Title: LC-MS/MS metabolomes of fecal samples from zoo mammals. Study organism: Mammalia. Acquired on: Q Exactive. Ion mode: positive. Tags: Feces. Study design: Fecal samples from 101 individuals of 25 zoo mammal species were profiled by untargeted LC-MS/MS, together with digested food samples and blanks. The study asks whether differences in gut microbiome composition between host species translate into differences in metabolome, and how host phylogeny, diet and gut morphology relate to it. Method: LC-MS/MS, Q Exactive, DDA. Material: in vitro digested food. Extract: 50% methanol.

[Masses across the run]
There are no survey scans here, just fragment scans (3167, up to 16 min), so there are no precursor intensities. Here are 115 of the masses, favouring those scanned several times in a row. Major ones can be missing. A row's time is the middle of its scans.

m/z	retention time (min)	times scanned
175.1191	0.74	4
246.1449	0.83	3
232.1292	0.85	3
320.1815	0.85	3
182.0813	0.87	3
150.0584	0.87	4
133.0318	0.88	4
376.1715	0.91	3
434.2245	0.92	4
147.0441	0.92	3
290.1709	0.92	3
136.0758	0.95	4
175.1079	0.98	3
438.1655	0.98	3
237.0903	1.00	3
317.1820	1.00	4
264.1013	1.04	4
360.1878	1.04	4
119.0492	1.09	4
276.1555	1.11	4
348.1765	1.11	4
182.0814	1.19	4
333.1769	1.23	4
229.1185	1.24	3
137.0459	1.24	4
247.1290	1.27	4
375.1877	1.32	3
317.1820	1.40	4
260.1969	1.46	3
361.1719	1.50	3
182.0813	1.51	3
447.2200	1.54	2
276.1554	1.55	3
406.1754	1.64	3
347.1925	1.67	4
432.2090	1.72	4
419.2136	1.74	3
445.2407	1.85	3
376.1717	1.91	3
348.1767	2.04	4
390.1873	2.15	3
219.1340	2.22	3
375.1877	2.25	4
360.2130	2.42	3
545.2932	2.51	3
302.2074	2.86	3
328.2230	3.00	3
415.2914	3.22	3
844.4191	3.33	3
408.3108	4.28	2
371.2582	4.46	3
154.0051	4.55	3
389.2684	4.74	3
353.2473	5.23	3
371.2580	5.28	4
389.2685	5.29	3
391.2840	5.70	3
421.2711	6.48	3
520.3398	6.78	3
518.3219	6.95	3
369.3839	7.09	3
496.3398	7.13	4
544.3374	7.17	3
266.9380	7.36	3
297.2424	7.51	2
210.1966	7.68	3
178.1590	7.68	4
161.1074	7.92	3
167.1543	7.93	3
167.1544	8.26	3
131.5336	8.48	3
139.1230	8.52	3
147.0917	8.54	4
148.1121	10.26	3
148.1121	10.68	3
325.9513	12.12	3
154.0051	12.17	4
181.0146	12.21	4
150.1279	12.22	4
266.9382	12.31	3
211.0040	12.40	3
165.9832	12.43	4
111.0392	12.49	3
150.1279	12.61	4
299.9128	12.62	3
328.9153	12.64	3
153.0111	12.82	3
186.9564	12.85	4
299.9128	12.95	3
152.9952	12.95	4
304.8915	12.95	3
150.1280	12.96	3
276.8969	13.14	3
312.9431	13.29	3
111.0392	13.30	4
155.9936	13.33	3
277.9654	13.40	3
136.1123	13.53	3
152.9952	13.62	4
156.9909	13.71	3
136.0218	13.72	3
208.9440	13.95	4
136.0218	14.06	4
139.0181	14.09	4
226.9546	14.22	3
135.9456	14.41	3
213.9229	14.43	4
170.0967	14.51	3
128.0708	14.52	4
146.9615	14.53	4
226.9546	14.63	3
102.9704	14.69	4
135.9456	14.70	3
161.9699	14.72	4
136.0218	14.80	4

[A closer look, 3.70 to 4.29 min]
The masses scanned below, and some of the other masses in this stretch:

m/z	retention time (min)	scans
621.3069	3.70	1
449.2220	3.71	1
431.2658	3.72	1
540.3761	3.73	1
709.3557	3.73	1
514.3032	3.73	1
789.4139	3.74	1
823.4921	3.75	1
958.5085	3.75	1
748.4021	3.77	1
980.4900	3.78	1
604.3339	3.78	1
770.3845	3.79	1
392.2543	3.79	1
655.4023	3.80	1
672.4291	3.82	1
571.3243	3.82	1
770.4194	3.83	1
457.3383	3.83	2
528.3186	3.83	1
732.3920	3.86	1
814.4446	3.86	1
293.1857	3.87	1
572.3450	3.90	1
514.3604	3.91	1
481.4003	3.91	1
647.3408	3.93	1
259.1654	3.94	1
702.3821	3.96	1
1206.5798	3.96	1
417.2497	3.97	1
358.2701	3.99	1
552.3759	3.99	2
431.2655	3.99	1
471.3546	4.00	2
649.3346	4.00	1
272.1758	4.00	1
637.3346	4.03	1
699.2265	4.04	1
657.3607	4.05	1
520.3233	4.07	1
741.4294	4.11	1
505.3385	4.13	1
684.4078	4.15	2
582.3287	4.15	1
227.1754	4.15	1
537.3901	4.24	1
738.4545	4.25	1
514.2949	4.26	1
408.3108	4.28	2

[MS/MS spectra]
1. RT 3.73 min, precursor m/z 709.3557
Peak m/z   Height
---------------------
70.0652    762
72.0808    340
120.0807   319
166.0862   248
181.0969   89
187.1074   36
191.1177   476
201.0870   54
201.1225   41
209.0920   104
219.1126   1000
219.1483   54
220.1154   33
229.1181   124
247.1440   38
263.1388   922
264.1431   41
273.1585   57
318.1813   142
Composition C36H49N6O9+; not identified further. Estimated probability 0.99. Class: Carboxylic acids and derivatives.
Peak formulas, by exact mass:
- 70.0652 C4H8N+
- 72.0808 C4H10N+
- 120.0807 C8H10N+
- 166.0862 C9H12NO2+
- 181.0969 C9H13N2O2+
- 191.1177 C11H15N2O+
- 201.0870 C8H13N2O4+
- 201.1225 C9H17N2O3+
- 209.0920 C10H13N2O3+
- 219.1126 C12H15N2O2+
- 219.1483 C13H19N2O+
- 229.1181 C10H17N2O4+
- 263.1388 C14H19N2O3+
- 318.1813 C17H24N3O3+

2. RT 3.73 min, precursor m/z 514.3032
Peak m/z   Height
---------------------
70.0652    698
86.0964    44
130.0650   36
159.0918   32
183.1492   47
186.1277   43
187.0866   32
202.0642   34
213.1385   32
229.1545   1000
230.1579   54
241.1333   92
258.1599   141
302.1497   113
Ion C27H40N5O5+, likely [M+H]+ of C27H39N5O5; structure open. Estimated probability 0.96.
Peak formulas, by exact mass:
- 70.0652 C4H8N+
- 86.0964 C5H12N+
- 183.1492 C10H19N2O+
- 186.1277 C13H16N+
- 229.1545 C11H21N2O3+
- 241.1333 C15H17N2O+
- 258.1599 C15H20N3O+
- 302.1497 C16H20N3O3+

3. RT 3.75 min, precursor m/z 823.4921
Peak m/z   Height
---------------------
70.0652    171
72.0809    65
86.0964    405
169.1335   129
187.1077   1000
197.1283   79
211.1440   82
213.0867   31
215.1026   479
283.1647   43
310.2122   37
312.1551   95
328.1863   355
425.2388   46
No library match. No formula scored well. By mass alone: 169.1335 C9H17N2O+, 86.0964 C5H12N+, 72.0809 C4H10N+, 70.0652 C4H8N+. Commonly read as 86.0964 (leucine or isoleucine immonium), 70.0652 (proline immonium), though other structures fit.

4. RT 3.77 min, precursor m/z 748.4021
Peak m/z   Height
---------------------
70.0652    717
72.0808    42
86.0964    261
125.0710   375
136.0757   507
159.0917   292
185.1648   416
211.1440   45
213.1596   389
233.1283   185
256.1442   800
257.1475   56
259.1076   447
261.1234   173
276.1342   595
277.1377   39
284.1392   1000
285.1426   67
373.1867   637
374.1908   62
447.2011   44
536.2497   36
Ion formula probably C39H54N7O8+. Estimated probability 0.55.
Peak formulas, by exact mass:
- 70.0652 C4H8N+
- 72.0808 C4H10N+
- 86.0964 C5H12N+
- 125.0710 C6H9N2O+
- 136.0757 C8H10NO+
- 159.0917 C10H11N2+
- 185.1648 C10H21N2O+
- 211.1440 C11H19N2O2+
- 213.1596 C11H21N2O2+
- 233.1283 C13H17N2O2+
- 256.1442 C15H18N3O+
- 259.1076 C14H15N2O3+
- 261.1234 C14H17N2O3+
- 276.1342 C14H18N3O3+
- 284.1392 C16H18N3O2+
- 447.2011 C24H31O8+

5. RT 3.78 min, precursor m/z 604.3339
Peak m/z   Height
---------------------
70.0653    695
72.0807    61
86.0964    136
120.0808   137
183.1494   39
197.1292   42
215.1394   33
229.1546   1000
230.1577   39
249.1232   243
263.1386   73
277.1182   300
Composition C30H46N5O8+; not identified further. Estimated probability 0.99. Class: Polypeptides.
Peak formulas, by exact mass:
- 70.0653 C4H8N+
- 72.0807 C4H10N+
- 86.0964 C5H12N+
- 120.0808 C8H10N+
- 197.1292 C10H17N2O2+
- 229.1546 C11H21N2O3+
- 249.1232 C13H17N2O3+
- 263.1386 C14H19N2O3+
- 277.1182 C14H17N2O4+

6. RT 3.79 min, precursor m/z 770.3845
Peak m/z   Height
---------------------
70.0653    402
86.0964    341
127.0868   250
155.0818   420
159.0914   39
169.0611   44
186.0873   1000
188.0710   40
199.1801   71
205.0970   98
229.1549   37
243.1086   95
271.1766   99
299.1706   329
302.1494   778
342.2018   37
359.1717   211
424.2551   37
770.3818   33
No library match. No formula scored well. By mass alone: 155.0818 C7H11N2O2+, 127.0868 C6H11N2O+, 86.0964 C5H12N+, 70.0653 C4H8N+. Commonly read as 86.0964 (leucine or isoleucine immonium), 70.0653 (proline immonium), though other structures fit.

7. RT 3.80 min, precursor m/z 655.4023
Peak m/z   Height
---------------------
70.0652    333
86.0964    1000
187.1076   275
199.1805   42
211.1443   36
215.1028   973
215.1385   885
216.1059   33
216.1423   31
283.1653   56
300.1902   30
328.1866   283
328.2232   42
Composition C31H55N6O9+; not identified further. This ion alone may not settle the call. Estimated probability 0.95.
Peak formulas, by exact mass:
- 70.0652 C4H8N+
- 86.0964 C5H12N+
- 187.1076 C8H15N2O3+
- 199.1805 C11H23N2O+
- 215.1028 C9H15N2O4+
- 215.1385 C10H19N2O3+
- 283.1653 C14H23N2O4+
- 328.1866 C15H26N3O5+
- 328.2232 C16H30N3O4+

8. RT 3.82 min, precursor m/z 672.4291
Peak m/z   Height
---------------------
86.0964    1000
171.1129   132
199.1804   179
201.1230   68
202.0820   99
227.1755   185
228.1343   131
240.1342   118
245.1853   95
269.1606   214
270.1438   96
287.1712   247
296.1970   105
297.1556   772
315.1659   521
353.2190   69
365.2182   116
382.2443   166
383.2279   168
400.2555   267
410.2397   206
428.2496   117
Ion C31H58N7O9+, likely [M+H]+ of C31H57N7O9; structure open. Estimated probability 0.99. Class: Carboxylic acids and derivatives.
Peak formulas, by exact mass:
- 86.0964 C5H12N+
- 171.1129 C8H15N2O2+
- 199.1804 C11H23N2O+
- 201.1230 C9H17N2O3+
- 202.0820 C7H12N3O4+
- 227.1755 C12H23N2O2+
- 228.1343 C10H18N3O3+
- 240.1342 C11H18N3O3+
- 245.1853 C12H25N2O3+
- 269.1606 C12H21N4O3+
- 287.1712 C12H23N4O4+
- 296.1970 C15H26N3O3+
- 297.1556 C13H21N4O4+
- 353.2190 C17H29N4O4+
- 365.2182 C18H29N4O4+
- 400.2555 C18H34N5O5+
- 428.2496 C19H34N5O6+

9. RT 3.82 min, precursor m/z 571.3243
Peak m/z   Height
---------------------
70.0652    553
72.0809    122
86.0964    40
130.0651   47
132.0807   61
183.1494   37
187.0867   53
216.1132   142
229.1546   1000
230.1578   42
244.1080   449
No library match. No formula scored well. By mass alone: 132.0807 C9H10N+, 72.0809 C4H10N+, 70.0652 C4H8N+. Commonly read as 70.0652 (proline immonium), though other structures fit.

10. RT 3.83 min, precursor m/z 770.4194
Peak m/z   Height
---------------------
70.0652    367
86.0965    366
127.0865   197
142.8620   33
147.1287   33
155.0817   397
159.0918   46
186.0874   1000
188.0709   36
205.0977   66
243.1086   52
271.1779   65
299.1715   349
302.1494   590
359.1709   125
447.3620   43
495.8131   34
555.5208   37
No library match. No formula scored well. By mass alone: 155.0817 C7H11N2O2+, 127.0865 C6H11N2O+, 86.0965 C5H12N+, 70.0652 C4H8N+. Commonly read as 86.0965 (leucine or isoleucine immonium), 70.0652 (proline immonium), though other structures fit.

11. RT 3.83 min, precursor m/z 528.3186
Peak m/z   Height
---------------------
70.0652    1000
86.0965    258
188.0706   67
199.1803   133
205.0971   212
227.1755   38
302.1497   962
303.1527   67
Ion C28H42N5O5+, likely [M+H]+ of C28H41N5O5; structure open. Estimated probability 0.99.
Peak formulas, by exact mass:
- 70.0652 C4H8N+
- 86.0965 C5H12N+
- 188.0706 C11H10NO2+
- 199.1803 C11H23N2O+
- 205.0971 C11H13N2O2+
- 302.1497 C16H20N3O3+
Ranked candidates for C28H41N5O5 [M+H]+:
- CCC(C)C(NC(=O)C(N)CC(C)C)C(=O)N1CCCC1C(=O)NC(Cc1c[nH]c2ccccc12)C(=O)O (in silico) (0.07)
- CCC(C)C(N)C(=O)NC(C(=O)N1CCCC1C(=O)NC(Cc1c[nH]c2ccccc12)C(=O)O)C(C)CC (in silico) (0.04)
- not listed (0.89)

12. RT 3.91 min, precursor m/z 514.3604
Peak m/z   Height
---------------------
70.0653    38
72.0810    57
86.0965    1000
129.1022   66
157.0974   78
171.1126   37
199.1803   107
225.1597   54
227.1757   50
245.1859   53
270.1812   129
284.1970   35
Ion C25H48N5O6+, likely [M+H]+ of C25H47N5O6; structure open. Estimated probability 0.99.
Peak formulas, by exact mass:
- 72.0810 C4H10N+
- 86.0965 C5H12N+
- 129.1022 C6H13N2O+
- 157.0974 C7H13N2O2+
- 199.1803 C11H23N2O+
- 225.1597 C12H21N2O2+
- 227.1757 C12H23N2O2+
- 245.1859 C12H25N2O3+
- 270.1812 C13H24N3O3+

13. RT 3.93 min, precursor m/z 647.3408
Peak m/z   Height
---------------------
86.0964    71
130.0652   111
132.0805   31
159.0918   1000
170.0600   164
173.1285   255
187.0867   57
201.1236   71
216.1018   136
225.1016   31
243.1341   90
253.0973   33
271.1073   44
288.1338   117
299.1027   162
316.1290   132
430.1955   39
Ion formula probably C31H47N6O9+. Estimated probability 0.55.
Peak formulas, by exact mass:
- 86.0964 C5H12N+
- 130.0652 C9H8N+
- 159.0918 C10H11N2+
- 170.0600 C11H8NO+
- 173.1285 C8H17N2O2+
- 187.0867 C11H11N2O+
- 201.1236 C9H17N2O3+
- 216.1018 C13H14NO2+
- 243.1341 C11H19N2O4+
- 271.1073 C15H15N2O3+
- 288.1338 C15H18N3O3+
- 299.1027 C16H15N2O4+
- 316.1290 C16H18N3O4+

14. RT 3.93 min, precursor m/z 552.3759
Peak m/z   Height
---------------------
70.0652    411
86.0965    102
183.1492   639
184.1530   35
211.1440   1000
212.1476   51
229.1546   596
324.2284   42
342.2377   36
Ion C28H50N5O6+, likely [M+H]+ of C28H49N5O6; structure open. Estimated probability 0.96.
Peak formulas, by exact mass:
- 70.0652 C4H8N+
- 86.0965 C5H12N+
- 183.1492 C10H19N2O+
- 211.1440 C11H19N2O2+
- 229.1546 C11H21N2O3+
- 324.2284 C17H30N3O3+
Ranked candidates for C28H49N5O6 [M+H]+:
- CC(C)CC(N)C(=O)N1CCCC1C(=O)NC(CC(C)C)C(=O)N1CCCC1C(=O)NC(CC(C)C)C(=O)O (0.33)
- CCC(C)C(N)C(=O)N1CCCC1C(=O)NC(C(=O)N1CCCC1C(=O)NC(C(=O)O)C(C)CC)C(C)CC (in silico) (0.10)
- not listed (0.57)

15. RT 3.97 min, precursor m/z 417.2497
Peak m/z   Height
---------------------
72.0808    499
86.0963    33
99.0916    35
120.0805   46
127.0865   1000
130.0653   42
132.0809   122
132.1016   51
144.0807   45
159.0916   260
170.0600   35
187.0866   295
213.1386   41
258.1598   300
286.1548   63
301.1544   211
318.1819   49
Ion C22H33N4O4+, likely [M+H]+ of C22H32N4O4; structure open. Estimated probability 0.97. Class: Polypeptides.
Peak formulas, by exact mass:
- 72.0808 C4H10N+
- 120.0805 C8H10N+
- 127.0865 C6H11N2O+
- 130.0653 C9H8N+
- 132.0809 C9H10N+
- 132.1016 C6H14NO2+
- 144.0807 C10H10N+
- 159.0916 C10H11N2+
- 187.0866 C11H11N2O+
- 213.1386 C14H17N2+
- 258.1598 C15H20N3O+ loss of C7H13NO3
- 286.1548 C16H20N3O2+ loss of C6H13NO2
- 301.1544 C17H21N2O3+ loss of C5H12N2O
- 318.1819 C17H24N3O3+ loss of C5H9NO
Ranked candidates for C22H32N4O4 [M+H]+:
- CC(C)CC(NC(=O)C(Cc1c[nH]c2ccccc12)NC(=O)C(N)C(C)C)C(=O)O (0.08)
- CCC(C)C(NC(=O)C(Cc1c[nH]c2ccccc12)NC(=O)C(N)C(C)C)C(=O)O (0.05)
- not listed (0.87)

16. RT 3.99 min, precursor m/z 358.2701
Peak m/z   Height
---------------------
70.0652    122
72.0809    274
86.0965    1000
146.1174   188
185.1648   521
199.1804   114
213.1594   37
Ion C18H36N3O4+, likely [M+H]+ of C18H35N3O4; structure open. Estimated probability 0.98.
Peak formulas, by exact mass:
- 70.0652 C4H8N+
- 72.0809 C4H10N+
- 86.0965 C5H12N+
- 146.1174 C7H16NO2+
- 185.1648 C10H21N2O+ loss of C8H15NO3
- 199.1804 C11H23N2O+ loss of C7H13NO3

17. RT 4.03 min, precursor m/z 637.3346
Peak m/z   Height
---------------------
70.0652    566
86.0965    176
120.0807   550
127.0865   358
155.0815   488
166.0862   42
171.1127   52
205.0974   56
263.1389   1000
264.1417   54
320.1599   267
Composition C33H45N6O7+; not identified further. Estimated probability 0.99. Class: Polypeptides.
Peak formulas, by exact mass:
- 70.0652 C4H8N+
- 86.0965 C5H12N+
- 120.0807 C8H10N+
- 127.0865 C6H11N2O+
- 155.0815 C7H11N2O2+
- 166.0862 C9H12NO2+
- 171.1127 C8H15N2O2+
- 205.0974 C11H13N2O2+
- 263.1389 C14H19N2O3+
- 320.1599 C16H22N3O4+

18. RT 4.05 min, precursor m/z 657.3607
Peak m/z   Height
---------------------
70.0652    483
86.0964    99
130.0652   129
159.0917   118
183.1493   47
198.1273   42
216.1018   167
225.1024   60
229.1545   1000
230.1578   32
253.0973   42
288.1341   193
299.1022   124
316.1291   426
Ion formula probably C33H49N6O8+. Estimated probability 0.58.
Peak formulas, by exact mass:
- 70.0652 C4H8N+
- 86.0964 C5H12N+
- 130.0652 C9H8N+
- 159.0917 C10H11N2+
- 183.1493 C10H19N2O+
- 198.1273 C14H16N+
- 216.1018 C13H14NO2+
- 225.1024 C14H13N2O+
- 229.1545 C11H21N2O3+
- 253.0973 C15H13N2O2+
- 288.1341 C15H18N3O3+
- 299.1022 C16H15N2O4+
- 316.1291 C16H18N3O4+
Ranked candidates for C33H48N6O8 [M+H]+:
- CCC(C)C(NC(=O)C1CCCN1C(=O)C(NC(=O)C(Cc1c[nH]c2ccccc12)NC(=O)C(N)CCC(=O)O)C(C)CC)C(=O)O (in silico) (0.08)
- CCC(C)C(N)C(=O)NC(CCC(=O)O)C(=O)NC(Cc1c[nH]c2ccccc12)C(=O)N1CCCC1C(=O)NC(CC(C)C)C(=O)O (in silico) (0.04)
- not listed (0.88)

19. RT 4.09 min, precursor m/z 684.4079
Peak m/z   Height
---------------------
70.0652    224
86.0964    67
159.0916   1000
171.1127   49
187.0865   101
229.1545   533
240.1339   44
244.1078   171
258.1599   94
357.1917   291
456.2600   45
Ion C35H54N7O7+, likely [M+H]+ of C35H53N7O7; structure open. Estimated probability 0.99. Class: Polypeptides.
Peak formulas, by exact mass:
- 70.0652 C4H8N+
- 86.0964 C5H12N+
- 159.0916 C10H11N2+
- 171.1127 C8H15N2O2+
- 187.0865 C11H11N2O+
- 229.1545 C11H21N2O3+
- 240.1339 C11H18N3O3+
- 244.1078 C13H14N3O2+
- 258.1599 C15H20N3O+
- 456.2600 C24H34N5O4+

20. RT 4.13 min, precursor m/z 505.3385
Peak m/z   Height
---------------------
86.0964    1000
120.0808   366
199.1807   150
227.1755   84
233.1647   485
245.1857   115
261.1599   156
Composition C27H45N4O5+; not identified further. Estimated probability 0.99. Class: Polypeptides.
Peak formulas, by exact mass:
- 86.0964 C5H12N+
- 120.0808 C8H10N+
- 199.1807 C11H23N2O+
- 227.1755 C12H23N2O2+
- 233.1647 C14H21N2O+
- 245.1857 C12H25N2O3+
- 261.1599 C15H21N2O2+

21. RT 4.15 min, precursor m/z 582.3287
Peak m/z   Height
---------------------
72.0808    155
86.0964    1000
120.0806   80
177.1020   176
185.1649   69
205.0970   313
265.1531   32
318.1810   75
Ion C31H44N5O6+, likely [M+H]+ of C31H43N5O6; structure open. Estimated probability 0.98.
Peak formulas, by exact mass:
- 72.0808 C4H10N+
- 86.0964 C5H12N+
- 120.0806 C8H10N+
- 177.1020 C10H13N2O+
- 185.1649 C10H21N2O+
- 205.0970 C11H13N2O2+
- 318.1810 C17H24N3O3+
Ranked candidates for C31H43N5O6 [M+H]+:
- CCC(C)C(NC(=O)C(Cc1ccccc1)NC(=O)CN)C(=O)NC(C(=O)NC(Cc1ccccc1)C(=O)O)C(C)C (in silico) (0.20)
- not listed (0.80)

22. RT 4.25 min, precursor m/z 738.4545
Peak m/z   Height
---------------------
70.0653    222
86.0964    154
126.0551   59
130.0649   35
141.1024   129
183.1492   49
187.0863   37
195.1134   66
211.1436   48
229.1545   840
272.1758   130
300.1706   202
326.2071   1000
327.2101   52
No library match. No formula scored well. By mass alone: 141.1024 C7H13N2O+, 126.0551 C6H8NO2+, 86.0964 C5H12N+, 70.0653 C4H8N+. Commonly read as 86.0964 (leucine or isoleucine immonium), 70.0653 (proline immonium), though other structures fit.

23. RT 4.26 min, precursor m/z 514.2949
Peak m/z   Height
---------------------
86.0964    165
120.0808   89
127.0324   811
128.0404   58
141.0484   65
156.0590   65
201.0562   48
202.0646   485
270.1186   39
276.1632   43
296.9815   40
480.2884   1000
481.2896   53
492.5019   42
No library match. Formula candidates: C25H44N3O6S+ 0.39. By mass alone: 120.0808 C8H10N+, 86.0964 C5H12N+. Commonly read as 86.0964 (leucine or isoleucine immonium), though other structures fit.

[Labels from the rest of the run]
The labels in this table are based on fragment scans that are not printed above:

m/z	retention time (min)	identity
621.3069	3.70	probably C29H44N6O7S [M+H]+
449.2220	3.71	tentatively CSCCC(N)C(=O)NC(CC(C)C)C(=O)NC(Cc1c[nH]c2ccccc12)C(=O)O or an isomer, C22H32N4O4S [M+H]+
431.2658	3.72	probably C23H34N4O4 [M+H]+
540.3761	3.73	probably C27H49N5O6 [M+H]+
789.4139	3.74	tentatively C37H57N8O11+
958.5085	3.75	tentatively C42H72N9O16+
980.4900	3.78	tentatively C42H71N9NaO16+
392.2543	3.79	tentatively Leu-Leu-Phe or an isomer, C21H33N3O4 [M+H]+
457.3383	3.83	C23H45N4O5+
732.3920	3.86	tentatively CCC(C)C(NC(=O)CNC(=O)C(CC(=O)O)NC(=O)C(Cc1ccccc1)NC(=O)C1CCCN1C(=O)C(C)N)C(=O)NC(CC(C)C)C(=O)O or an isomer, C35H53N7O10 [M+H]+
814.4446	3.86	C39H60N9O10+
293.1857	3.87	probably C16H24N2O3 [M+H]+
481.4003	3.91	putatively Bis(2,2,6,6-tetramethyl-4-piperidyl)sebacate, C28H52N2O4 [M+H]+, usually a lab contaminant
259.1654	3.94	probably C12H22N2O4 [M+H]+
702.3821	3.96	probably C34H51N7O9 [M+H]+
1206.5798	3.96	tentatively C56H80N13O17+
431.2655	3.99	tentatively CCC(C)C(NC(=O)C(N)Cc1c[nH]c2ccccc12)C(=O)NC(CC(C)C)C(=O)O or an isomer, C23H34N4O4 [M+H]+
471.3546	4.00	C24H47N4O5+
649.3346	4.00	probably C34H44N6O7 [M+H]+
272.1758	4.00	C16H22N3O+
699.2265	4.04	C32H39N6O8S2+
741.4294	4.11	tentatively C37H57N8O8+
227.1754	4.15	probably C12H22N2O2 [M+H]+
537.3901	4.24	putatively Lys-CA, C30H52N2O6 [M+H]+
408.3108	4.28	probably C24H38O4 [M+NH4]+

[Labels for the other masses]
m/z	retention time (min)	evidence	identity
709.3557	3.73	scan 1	C36H49N6O9+
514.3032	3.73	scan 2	probably C27H39N5O5 [M+H]+
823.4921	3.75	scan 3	no label
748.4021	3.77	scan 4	tentatively C39H54N7O8+
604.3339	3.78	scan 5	C30H46N5O8+
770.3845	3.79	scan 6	no label
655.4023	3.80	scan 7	probably C31H55N6O9+
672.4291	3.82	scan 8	probably C31H57N7O9 [M+H]+
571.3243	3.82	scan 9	no label
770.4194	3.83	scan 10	no label
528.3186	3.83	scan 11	probably C28H41N5O5 [M+H]+
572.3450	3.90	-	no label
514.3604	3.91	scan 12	probably C25H47N5O6 [M+H]+
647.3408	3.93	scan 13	tentatively C31H47N6O9+
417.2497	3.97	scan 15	probably C22H32N4O4 [M+H]+
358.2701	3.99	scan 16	probably C18H35N3O4 [M+H]+
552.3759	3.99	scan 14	probably C28H49N5O6 [M+H]+
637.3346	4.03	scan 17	C33H45N6O7+
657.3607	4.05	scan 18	tentatively C33H49N6O8+
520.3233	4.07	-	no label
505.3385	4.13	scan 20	C27H45N4O5+
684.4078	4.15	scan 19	probably C35H53N7O7 [M+H]+
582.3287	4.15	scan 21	probably C31H43N5O6 [M+H]+
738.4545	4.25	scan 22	no label
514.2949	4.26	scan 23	no label